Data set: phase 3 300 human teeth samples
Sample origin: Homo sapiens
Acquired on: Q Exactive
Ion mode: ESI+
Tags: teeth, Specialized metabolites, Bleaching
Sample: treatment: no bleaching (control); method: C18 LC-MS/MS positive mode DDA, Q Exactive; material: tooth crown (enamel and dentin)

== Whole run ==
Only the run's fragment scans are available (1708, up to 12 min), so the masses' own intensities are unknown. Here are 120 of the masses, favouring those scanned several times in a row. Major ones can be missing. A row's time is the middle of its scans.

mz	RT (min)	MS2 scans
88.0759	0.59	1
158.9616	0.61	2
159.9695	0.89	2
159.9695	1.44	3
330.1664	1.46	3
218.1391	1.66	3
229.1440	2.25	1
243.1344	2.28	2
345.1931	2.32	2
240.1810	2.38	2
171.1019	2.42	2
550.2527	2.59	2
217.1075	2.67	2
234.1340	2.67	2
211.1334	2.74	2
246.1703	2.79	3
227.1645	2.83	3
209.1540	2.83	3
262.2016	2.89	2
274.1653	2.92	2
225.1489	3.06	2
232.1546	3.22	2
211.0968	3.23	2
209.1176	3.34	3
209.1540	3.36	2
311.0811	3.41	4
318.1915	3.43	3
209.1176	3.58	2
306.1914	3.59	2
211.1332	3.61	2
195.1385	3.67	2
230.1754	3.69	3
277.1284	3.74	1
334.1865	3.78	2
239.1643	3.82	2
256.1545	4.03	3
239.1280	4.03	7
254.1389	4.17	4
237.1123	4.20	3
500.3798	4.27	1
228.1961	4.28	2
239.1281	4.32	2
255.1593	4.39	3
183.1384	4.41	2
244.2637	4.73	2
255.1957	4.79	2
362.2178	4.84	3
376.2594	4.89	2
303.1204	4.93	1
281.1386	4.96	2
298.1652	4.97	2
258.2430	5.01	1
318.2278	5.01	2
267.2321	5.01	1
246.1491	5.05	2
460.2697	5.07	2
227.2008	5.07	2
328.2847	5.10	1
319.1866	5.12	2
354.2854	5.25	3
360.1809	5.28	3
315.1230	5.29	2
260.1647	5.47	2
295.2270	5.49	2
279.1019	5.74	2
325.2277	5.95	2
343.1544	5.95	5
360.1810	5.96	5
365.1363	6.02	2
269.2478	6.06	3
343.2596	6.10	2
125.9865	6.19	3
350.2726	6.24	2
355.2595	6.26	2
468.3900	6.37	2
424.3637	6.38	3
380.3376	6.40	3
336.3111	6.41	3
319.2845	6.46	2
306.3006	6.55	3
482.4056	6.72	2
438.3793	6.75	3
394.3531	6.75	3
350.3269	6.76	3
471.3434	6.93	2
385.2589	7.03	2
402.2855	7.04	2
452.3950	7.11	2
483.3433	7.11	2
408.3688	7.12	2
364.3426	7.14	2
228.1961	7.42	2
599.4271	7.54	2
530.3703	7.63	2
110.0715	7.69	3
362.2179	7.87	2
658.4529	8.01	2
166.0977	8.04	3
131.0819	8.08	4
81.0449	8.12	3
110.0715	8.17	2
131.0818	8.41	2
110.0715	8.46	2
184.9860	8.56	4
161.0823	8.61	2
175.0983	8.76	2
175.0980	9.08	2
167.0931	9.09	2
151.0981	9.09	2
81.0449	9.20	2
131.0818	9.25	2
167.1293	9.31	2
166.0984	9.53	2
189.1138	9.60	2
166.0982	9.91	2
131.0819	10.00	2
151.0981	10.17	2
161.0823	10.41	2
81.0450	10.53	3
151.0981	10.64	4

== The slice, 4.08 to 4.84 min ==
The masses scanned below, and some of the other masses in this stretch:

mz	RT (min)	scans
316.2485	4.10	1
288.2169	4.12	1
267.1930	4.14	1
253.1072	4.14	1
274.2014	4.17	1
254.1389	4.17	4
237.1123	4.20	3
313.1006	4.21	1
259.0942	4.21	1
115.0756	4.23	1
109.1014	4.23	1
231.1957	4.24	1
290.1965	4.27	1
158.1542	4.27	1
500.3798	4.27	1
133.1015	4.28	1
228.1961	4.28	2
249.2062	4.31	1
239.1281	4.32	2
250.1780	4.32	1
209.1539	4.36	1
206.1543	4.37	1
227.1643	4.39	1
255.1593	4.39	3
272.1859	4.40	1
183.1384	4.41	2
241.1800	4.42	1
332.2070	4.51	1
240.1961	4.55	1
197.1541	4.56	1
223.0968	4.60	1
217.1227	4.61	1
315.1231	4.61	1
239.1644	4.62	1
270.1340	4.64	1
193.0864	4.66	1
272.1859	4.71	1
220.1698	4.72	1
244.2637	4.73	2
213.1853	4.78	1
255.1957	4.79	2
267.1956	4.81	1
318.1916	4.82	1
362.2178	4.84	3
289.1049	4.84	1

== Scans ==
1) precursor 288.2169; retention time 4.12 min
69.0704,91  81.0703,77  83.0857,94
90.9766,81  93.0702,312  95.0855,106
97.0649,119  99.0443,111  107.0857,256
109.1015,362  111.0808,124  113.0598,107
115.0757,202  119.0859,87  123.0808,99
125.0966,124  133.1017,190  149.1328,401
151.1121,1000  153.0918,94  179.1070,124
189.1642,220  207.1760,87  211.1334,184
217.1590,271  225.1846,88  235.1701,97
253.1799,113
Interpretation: C15H30NO4+; most likely C15H26O4 as [M+NH4]+. No structure assigned. Estimated probability 0.96.
Fragment ions: m/z 69.0704 C5H9+; m/z 81.0703 C6H9+; m/z 83.0857 C6H11+; m/z 93.0702 C7H9+; m/z 95.0855 C7H11+ loss of C8H19NO4; m/z 97.0649 C6H9O+ loss of C9H21NO3; m/z 99.0443 C5H7O2+ loss of C10H23NO2; m/z 107.0857 C8H11+; m/z 109.1015 C8H13+ loss of C7H17NO4; m/z 111.0808 C7H11O+ loss of C8H19NO3; m/z 113.0598 C6H9O2+ loss of C9H21NO2; m/z 115.0757 C6H11O2+ loss of C9H19NO2; m/z 119.0859 C9H11+; m/z 123.0808 C8H11O+; m/z 125.0966 C8H13O+ loss of C7H17NO3; m/z 133.1017 C10H13+; m/z 149.1328 C11H17+; m/z 151.1121 C10H15O+; m/z 153.0918 C9H13O2+; m/z 189.1642 C14H21+; m/z 211.1334 C12H19O3+; m/z 217.1590 C15H21O+; m/z 225.1846 C14H25O2+ loss of CH5NO2; m/z 235.1701 C15H23O2+ loss of 2 H2O + NH3; m/z 253.1799 C15H25O3+ loss of H2O + NH3

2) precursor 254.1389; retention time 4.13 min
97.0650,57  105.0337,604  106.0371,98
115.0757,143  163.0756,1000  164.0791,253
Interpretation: C13H20NO4+; most likely C13H16O4 as [M+NH4]+. No structure assigned. Estimated probability 0.93. Class: Benzene and substituted derivatives.
Fragment ions: m/z 97.0650 C6H9O+ loss of C7H11NO3; m/z 105.0337 C7H5O+ loss of C6H15NO3; m/z 115.0757 C6H11O2+ loss of C7H9NO2; m/z 163.0756 C10H11O2+ loss of C3H9NO2

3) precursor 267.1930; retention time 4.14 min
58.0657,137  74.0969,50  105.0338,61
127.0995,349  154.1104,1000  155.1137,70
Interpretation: Low-mass fragments fit 74.0969 C4H12N+, 58.0657 C3H8N+.

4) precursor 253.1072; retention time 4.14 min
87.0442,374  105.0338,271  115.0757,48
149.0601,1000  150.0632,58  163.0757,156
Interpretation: C13H17O5+; most likely C13H16O5 as [M+H]+. No structure assigned. Estimated probability 0.97. Class: Benzene and substituted derivatives.
Fragment ions: m/z 87.0442 C4H7O2+ loss of C9H10O3; m/z 105.0338 C7H5O+ loss of C6H12O4; m/z 115.0757 C6H11O2+ loss of C7H6O3; m/z 149.0601 C9H9O2+ loss of C4H8O3; m/z 163.0757 C10H11O2+ loss of C3H6O3

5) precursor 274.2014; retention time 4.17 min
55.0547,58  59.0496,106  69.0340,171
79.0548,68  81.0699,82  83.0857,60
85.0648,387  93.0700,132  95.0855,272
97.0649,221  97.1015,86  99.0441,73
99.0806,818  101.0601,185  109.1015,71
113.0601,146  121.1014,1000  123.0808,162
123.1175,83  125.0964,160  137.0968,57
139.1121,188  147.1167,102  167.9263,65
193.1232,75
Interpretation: Composition C14H28NO4+; not identified further. Estimated probability 0.98.
Fragment ions: m/z 55.0547 C4H7+; m/z 59.0496 C3H7O+; m/z 69.0340 C4H5O+; m/z 79.0548 C6H7+; m/z 81.0699 C6H9+ loss of C8H19NO4; m/z 83.0857 C6H11+ loss of C8H17NO4; m/z 85.0648 C5H9O+ loss of C9H19NO3; m/z 93.0700 C7H9+; m/z 95.0855 C7H11+ loss of C7H17NO4; m/z 97.0649 C6H9O+ loss of C8H19NO3; m/z 97.1015 C7H13+ loss of C7H15NO4; m/z 99.0441 C5H7O2+ loss of C9H21NO2; m/z 99.0806 C6H11O+ loss of C8H17NO3; m/z 101.0601 C5H9O2+ loss of C9H19NO2; m/z 109.1015 C8H13+ loss of C6H15NO4; m/z 113.0601 C6H9O2+ loss of C8H19NO2; m/z 121.1014 C9H13+; m/z 123.0808 C8H11O+; m/z 123.1175 C9H15+ loss of C5H13NO4; m/z 125.0964 C8H13O+ loss of C6H15NO3; m/z 137.0968 C9H13O+; m/z 139.1121 C9H15O+ loss of C5H13NO3; m/z 147.1167 C11H15+; m/z 193.1232 C12H17O2+

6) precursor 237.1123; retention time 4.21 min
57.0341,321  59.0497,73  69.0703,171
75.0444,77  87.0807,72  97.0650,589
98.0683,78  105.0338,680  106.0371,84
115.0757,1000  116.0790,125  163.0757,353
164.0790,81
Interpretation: Appears at about the same time as scan 2, and the two masses fit one molecule, C13H16O4, as [M+NH4]+ there and [M+H]+ here. So this ion is probably C13H17O4+.
Fragment ions: m/z 57.0341 C3H5O+ loss of C10H12O3; m/z 59.0497 C3H7O+ loss of C10H10O3; m/z 69.0703 C5H9+ loss of C8H8O4; m/z 75.0444 C3H7O2+ loss of C10H10O2; m/z 87.0807 C5H11O+ loss of C8H6O3; m/z 97.0650 C6H9O+ loss of C7H8O3; m/z 105.0338 C7H5O+ loss of C6H12O3; m/z 115.0757 C6H11O2+ loss of C7H6O2; m/z 163.0757 C10H11O2+ loss of C3H6O2

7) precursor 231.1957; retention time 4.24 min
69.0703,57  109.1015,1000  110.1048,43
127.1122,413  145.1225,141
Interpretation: C13H27O3+; most likely C13H26O3 as [M+H]+. No structure assigned. Estimated probability 0.99.
Fragment ions: m/z 69.0703 C5H9+ loss of C8H18O3; m/z 109.1015 C8H13+; m/z 127.1122 C8H15O+ loss of C5H12O2; m/z 145.1225 C8H17O2+ loss of C5H10O

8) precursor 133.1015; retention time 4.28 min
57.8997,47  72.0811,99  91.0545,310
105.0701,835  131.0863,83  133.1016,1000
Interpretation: Composition C10H13+; not identified further. Estimated probability 1.00.
Fragment ions: m/z 91.0545 C7H7+ loss of C3H6; m/z 105.0701 C8H9+ loss of C2H4; m/z 133.1016 C10H13+ (precursor)

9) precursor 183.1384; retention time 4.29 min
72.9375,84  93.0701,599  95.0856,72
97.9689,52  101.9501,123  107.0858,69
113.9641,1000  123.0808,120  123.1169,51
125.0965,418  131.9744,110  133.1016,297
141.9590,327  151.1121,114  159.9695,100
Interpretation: Composition C11H19O2+; not identified further. Much of the strong signal is not assigned to this ion.

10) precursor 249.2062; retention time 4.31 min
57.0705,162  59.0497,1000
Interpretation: C13H29O4+; most likely C13H28O4 as [M+H]+. No structure assigned. Estimated probability 0.97.
Structure candidates for C13H28O4 [M+H]+, most likely first: Tripropylene glycol butyl ether, CCCCOC(CC)OC(C)COC(O)CC, p=0.13; 2-[2-[2-(2-methylpropoxy)propoxy]propoxy]propan-1-ol, CC(C)COC(C)COC(C)COC(C)CO, p=0.03; Tri(propylene glycol) butyl ether, CCCCOCC(C)OCC(C)OCC(C)O, p=0.03; other, p=0.81
Fragment ions: m/z 57.0705 C4H9+ loss of C9H20O4; m/z 59.0497 C3H7O+ loss of C10H22O3

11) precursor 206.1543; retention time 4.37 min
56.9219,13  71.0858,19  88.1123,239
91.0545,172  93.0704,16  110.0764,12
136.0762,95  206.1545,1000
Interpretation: C13H20NO+; most likely C13H19NO as [M+H]+. No structure assigned. Estimated probability 1.00.
Structure candidates for C13H19NO [M+H]+, most likely first: N-pentyl-2-phenylacetamide, CCCCCNC(=O)Cc1ccccc1, p=0.09; N-(2-methylbutyl)-2-phenylacetamide, CCC(C)CNC(=O)Cc1ccccc1, p=0.07; other, p=0.84
Fragment ions: m/z 71.0858 C5H11+ loss of C8H9NO; m/z 88.1123 C5H14N+ loss of C8H6O; m/z 91.0545 C7H7+ loss of C6H13NO; m/z 93.0704 C7H9+ loss of C6H11NO; m/z 136.0762 C8H10NO+ loss of C5H10; m/z 206.1545 C13H20NO+ (precursor)

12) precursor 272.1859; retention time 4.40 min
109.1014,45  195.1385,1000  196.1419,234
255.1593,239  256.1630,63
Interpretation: Composition C14H26NO4+; not identified further. Estimated probability 1.00.
Fragment ions: m/z 109.1014 C8H13+ loss of C6H13NO4; m/z 195.1385 C12H19O2+ loss of C2H7NO2; m/z 255.1593 C14H23O4+ loss of NH3

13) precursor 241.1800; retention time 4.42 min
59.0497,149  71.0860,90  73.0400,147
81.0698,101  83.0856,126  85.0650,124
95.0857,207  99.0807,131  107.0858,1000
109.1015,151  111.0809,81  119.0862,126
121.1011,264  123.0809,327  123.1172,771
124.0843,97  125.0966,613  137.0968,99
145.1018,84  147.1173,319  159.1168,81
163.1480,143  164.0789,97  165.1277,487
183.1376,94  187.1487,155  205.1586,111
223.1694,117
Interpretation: Composition C14H25O3+; not identified further. Estimated probability 1.00.
Fragment ions: m/z 59.0497 C3H7O+ loss of C11H18O2; m/z 71.0860 C5H11+ loss of C9H14O3; m/z 81.0698 C6H9+ loss of C8H16O3; m/z 83.0856 C6H11+ loss of C8H14O3; m/z 85.0650 C5H9O+ loss of C9H16O2; m/z 95.0857 C7H11+ loss of C7H14O3; m/z 99.0807 C6H11O+ loss of C8H14O2; m/z 107.0858 C8H11+ loss of C6H14O3; m/z 109.1015 C8H13+ loss of C6H12O3; m/z 111.0809 C7H11O+ loss of C7H14O2; m/z 119.0862 C9H11+; m/z 121.1011 C9H13+ loss of C5H12O3; m/z 123.0809 C8H11O+ loss of C6H14O2; m/z 123.1172 C9H15+ loss of C5H10O3; m/z 125.0966 C8H13O+ loss of C6H12O2; m/z 137.0968 C9H13O+ loss of C5H12O2; m/z 145.1018 C11H13+; m/z 147.1173 C11H15+; m/z 159.1168 C12H15+; m/z 163.1480 C12H19+ loss of C2H6O3; m/z 165.1277 C11H17O+ loss of C3H8O2; m/z 183.1376 C11H19O2+ loss of C3H6O; m/z 187.1487 C14H19+ loss of 3 H2O; m/z 205.1586 C14H21O+ loss of 2 H2O; m/z 223.1694 C14H23O2+ loss of H2O

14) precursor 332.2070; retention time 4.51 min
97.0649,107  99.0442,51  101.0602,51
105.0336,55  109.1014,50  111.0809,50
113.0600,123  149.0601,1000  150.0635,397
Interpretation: C16H30NO6+; most likely C16H26O6 as [M+NH4]+. No structure assigned. This scan alone may not settle the call. Estimated probability 0.82.
Fragment ions: m/z 97.0649 C6H9O+; m/z 99.0442 C5H7O2+; m/z 101.0602 C5H9O2+; m/z 105.0336 C7H5O+; m/z 109.1014 C8H13+; m/z 111.0809 C7H11O+; m/z 113.0600 C6H9O2+; m/z 149.0601 C9H9O2+

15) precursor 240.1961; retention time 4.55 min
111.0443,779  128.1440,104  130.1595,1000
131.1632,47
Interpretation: C14H26NO2+; most likely C14H25NO2 as [M+H]+. No structure assigned. Estimated probability 0.91.
Structure candidates for C14H25NO2 [M+H]+, most likely first: [5-[(octylamino)methyl]furan-2-yl]methanol, CCCCCCCCNCc1ccc(CO)o1, p=0.45; [5-[(dibutylamino)methyl]furan-2-yl]methanol, CCCCN(CCCC)Cc1ccc(CO)o1, p=0.24; [5-[[bis(2-methylpropyl)amino]methyl]furan-2-yl]methanol, CC(C)CN(Cc1ccc(CO)o1)CC(C)C, p=0.04; other, p=0.27
Fragment ions: m/z 111.0443 C6H7O2+ loss of C8H19N; m/z 128.1440 C8H18N+ loss of C6H8O2; m/z 130.1595 C8H20N+ loss of C6H6O2

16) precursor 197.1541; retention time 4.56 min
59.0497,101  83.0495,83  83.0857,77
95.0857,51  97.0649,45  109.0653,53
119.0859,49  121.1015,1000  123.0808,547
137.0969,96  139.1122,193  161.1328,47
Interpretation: Composition C12H21O2+; not identified further. Estimated probability 1.00.
Fragment ions: m/z 59.0497 C3H7O+ loss of C9H14O; m/z 83.0495 C5H7O+ loss of C7H14O; m/z 83.0857 C6H11+ loss of C6H10O2; m/z 95.0857 C7H11+ loss of C5H10O2; m/z 97.0649 C6H9O+ loss of C6H12O; m/z 109.0653 C7H9O+ loss of C5H12O; m/z 119.0859 C9H11+; m/z 121.1015 C9H13+ loss of C3H8O2; m/z 123.0808 C8H11O+ loss of C4H10O; m/z 137.0969 C9H13O+ loss of C3H8O; m/z 139.1122 C9H15O+ loss of C3H6O; m/z 161.1328 C12H17+ loss of 2 H2O

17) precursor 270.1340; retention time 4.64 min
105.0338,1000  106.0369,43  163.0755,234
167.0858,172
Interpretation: C13H20NO5+; most likely C13H16O5 as [M+NH4]+. No structure assigned. Estimated probability 0.95. Class: Benzene and substituted derivatives.
Fragment ions: m/z 105.0338 C7H5O+ loss of C6H15NO4; m/z 163.0755 C10H11O2+ loss of C3H9NO3

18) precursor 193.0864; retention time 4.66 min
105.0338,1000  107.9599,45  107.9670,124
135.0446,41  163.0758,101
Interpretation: Tentative composition C11H13O3+. Estimated probability 0.78.
Structure candidates for C11H12O3 [M+H]+, most likely first: Ethyl benzoylacetate, CCOC(=O)CC(=O)c1ccccc1, p=0.11; [(E)-4-hydroxybut-2-enyl] benzoate, O=C(OCC=CCO)c1ccccc1, p=0.06; other, p=0.83
Fragment ions: m/z 105.0338 C7H5O+ loss of C4H8O2; m/z 135.0446 C8H7O2+ loss of C3H6O; m/z 163.0758 C10H11O2+ loss of CH2O

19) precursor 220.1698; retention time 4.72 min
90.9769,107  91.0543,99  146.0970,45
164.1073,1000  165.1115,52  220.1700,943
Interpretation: C14H22NO+; most likely C14H21NO as [M+H]+. No structure assigned. Estimated probability 0.81.
Fragment ions: m/z 91.0543 C7H7+ loss of C7H15NO; m/z 146.0970 C10H12N+ loss of C4H10O; m/z 164.1073 C10H14NO+ loss of C4H8; m/z 220.1700 C14H22NO+ (precursor)

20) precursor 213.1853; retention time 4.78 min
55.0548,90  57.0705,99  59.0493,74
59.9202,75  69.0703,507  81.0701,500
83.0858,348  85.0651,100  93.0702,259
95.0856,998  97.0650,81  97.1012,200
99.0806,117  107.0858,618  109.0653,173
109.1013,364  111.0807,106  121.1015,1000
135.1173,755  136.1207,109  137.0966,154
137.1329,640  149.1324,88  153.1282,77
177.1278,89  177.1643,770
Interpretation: C13H25O2+; most likely C13H24O2 as [M+H]+. No structure assigned. Estimated probability 0.88.
Fragment ions: m/z 55.0548 C4H7+ loss of C9H18O2; m/z 57.0705 C4H9+ loss of C9H16O2; m/z 59.0493 C3H7O+ loss of C10H18O; m/z 69.0703 C5H9+ loss of C8H16O2; m/z 81.0701 C6H9+ loss of C7H16O2; m/z 83.0858 C6H11+ loss of C7H14O2; m/z 85.0651 C5H9O+ loss of C8H16O; m/z 93.0702 C7H9+; m/z 95.0856 C7H11+ loss of C6H14O2; m/z 97.0650 C6H9O+ loss of C7H16O; m/z 97.1012 C7H13+ loss of C6H12O2; m/z 99.0806 C6H11O+ loss of C7H14O; m/z 107.0858 C8H11+; m/z 109.0653 C7H9O+; m/z 109.1013 C8H13+ loss of C5H12O2; m/z 111.0807 C7H11O+ loss of C6H14O; m/z 135.1173 C10H15+; m/z 137.1329 C10H17+ loss of C3H8O2; m/z 149.1324 C11H17+; m/z 153.1282 C10H17O+ loss of C3H8O; m/z 177.1643 C13H21+ loss of 2 H2O

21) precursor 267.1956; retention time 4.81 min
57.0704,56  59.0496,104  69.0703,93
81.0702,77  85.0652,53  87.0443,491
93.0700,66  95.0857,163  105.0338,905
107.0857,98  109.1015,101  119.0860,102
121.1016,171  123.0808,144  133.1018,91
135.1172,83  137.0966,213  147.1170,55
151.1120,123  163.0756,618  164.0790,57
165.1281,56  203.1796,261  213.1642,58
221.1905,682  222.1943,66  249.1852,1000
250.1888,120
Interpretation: Composition C16H27O3+; not identified further. Estimated probability 1.00.
Fragment ions: m/z 57.0704 C4H9+; m/z 59.0496 C3H7O+; m/z 69.0703 C5H9+ loss of C11H18O3; m/z 81.0702 C6H9+ loss of C10H18O3; m/z 85.0652 C5H9O+ loss of C11H18O2; m/z 87.0443 C4H7O2+ loss of C12H20O; m/z 93.0700 C7H9+ loss of C9H18O3; m/z 95.0857 C7H11+ loss of C9H16O3; m/z 105.0338 C7H5O+; m/z 107.0857 C8H11+ loss of C8H16O3; m/z 109.1015 C8H13+ loss of C8H14O3; m/z 119.0860 C9H11+ loss of C7H16O3; m/z 121.1016 C9H13+ loss of C7H14O3; m/z 123.0808 C8H11O+ loss of C8H16O2; m/z 133.1018 C10H13+ loss of C6H14O3; m/z 135.1172 C10H15+ loss of C6H12O3; m/z 137.0966 C9H13O+ loss of C7H14O2; m/z 147.1170 C11H15+ loss of C5H12O3; m/z 151.1120 C10H15O+ loss of C6H12O2; m/z 165.1281 C11H17O+ loss of C5H10O2; m/z 203.1796 C15H23+ loss of CH2O2 + H2O; m/z 213.1642 C16H21+ loss of 3 H2O; m/z 221.1905 C15H25O+ loss of CH2O2; m/z 249.1852 C16H25O2+ loss of H2O

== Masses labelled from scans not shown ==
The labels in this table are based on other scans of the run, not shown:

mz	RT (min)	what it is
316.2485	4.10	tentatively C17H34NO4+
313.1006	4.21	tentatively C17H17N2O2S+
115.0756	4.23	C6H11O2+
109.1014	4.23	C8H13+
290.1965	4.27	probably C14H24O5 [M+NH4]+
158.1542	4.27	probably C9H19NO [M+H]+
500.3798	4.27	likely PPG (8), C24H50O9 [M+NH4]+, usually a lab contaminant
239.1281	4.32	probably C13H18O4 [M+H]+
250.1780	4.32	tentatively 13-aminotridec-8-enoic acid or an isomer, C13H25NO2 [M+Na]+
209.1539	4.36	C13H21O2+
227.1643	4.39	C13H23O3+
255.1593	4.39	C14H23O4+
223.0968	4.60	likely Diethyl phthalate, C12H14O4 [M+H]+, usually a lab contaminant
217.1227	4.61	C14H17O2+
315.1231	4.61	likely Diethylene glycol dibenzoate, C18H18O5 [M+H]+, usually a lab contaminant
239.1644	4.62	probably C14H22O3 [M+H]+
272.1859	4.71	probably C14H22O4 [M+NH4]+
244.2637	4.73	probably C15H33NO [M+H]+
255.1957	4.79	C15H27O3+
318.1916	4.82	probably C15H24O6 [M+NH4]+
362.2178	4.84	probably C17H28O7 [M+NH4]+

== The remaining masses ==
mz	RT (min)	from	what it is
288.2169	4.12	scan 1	probably C15H26O4 [M+NH4]+
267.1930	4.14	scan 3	unlabelled
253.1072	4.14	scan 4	probably C13H16O5 [M+H]+
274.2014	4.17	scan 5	C14H28NO4+
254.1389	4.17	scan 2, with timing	probably [M+NH4]+ of the molecule that gives 237.1123 (C13H16O4)
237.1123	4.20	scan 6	probably C13H16O4 [M+H]+
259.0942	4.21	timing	probably [M+Na]+ of the molecule that gives 237.1123 (C13H16O4)
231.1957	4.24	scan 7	probably C13H26O3 [M+H]+
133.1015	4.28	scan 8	C10H13+
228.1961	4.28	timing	probably [M+H]+ of the molecule that gives 250.1780 (tentatively 13-aminotridec-8-enoic acid or an isomer)
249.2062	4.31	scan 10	probably C13H28O4 [M+H]+
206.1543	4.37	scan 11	probably C13H19NO [M+H]+
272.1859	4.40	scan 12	C14H26NO4+
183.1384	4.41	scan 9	probably C11H19O2+ (the spectrum may be mixed)
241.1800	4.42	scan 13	C14H25O3+
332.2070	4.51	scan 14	probably C16H26O6 [M+NH4]+
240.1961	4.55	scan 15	probably C14H25NO2 [M+H]+
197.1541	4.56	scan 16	C12H21O2+
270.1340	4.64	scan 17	probably C13H16O5 [M+NH4]+
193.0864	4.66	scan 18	tentatively C11H13O3+
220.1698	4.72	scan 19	probably C14H21NO [M+H]+
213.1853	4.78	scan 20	probably C13H24O2 [M+H]+
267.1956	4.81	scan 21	C16H27O3+
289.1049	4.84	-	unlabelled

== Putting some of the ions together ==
- At 4.20 min, 3 masses probably come from one molecule, C13H16O4: 237.1123 [M+H]+, 259.0942 [M+Na]+ and 254.1389 [M+NH4]+.
- At 4.32 min, 2 masses probably come from one molecule, tentatively 13-aminotridec-8-enoic acid or an isomer (C13H25NO2): 250.1780 [M+Na]+ and 228.1961 [M+H]+.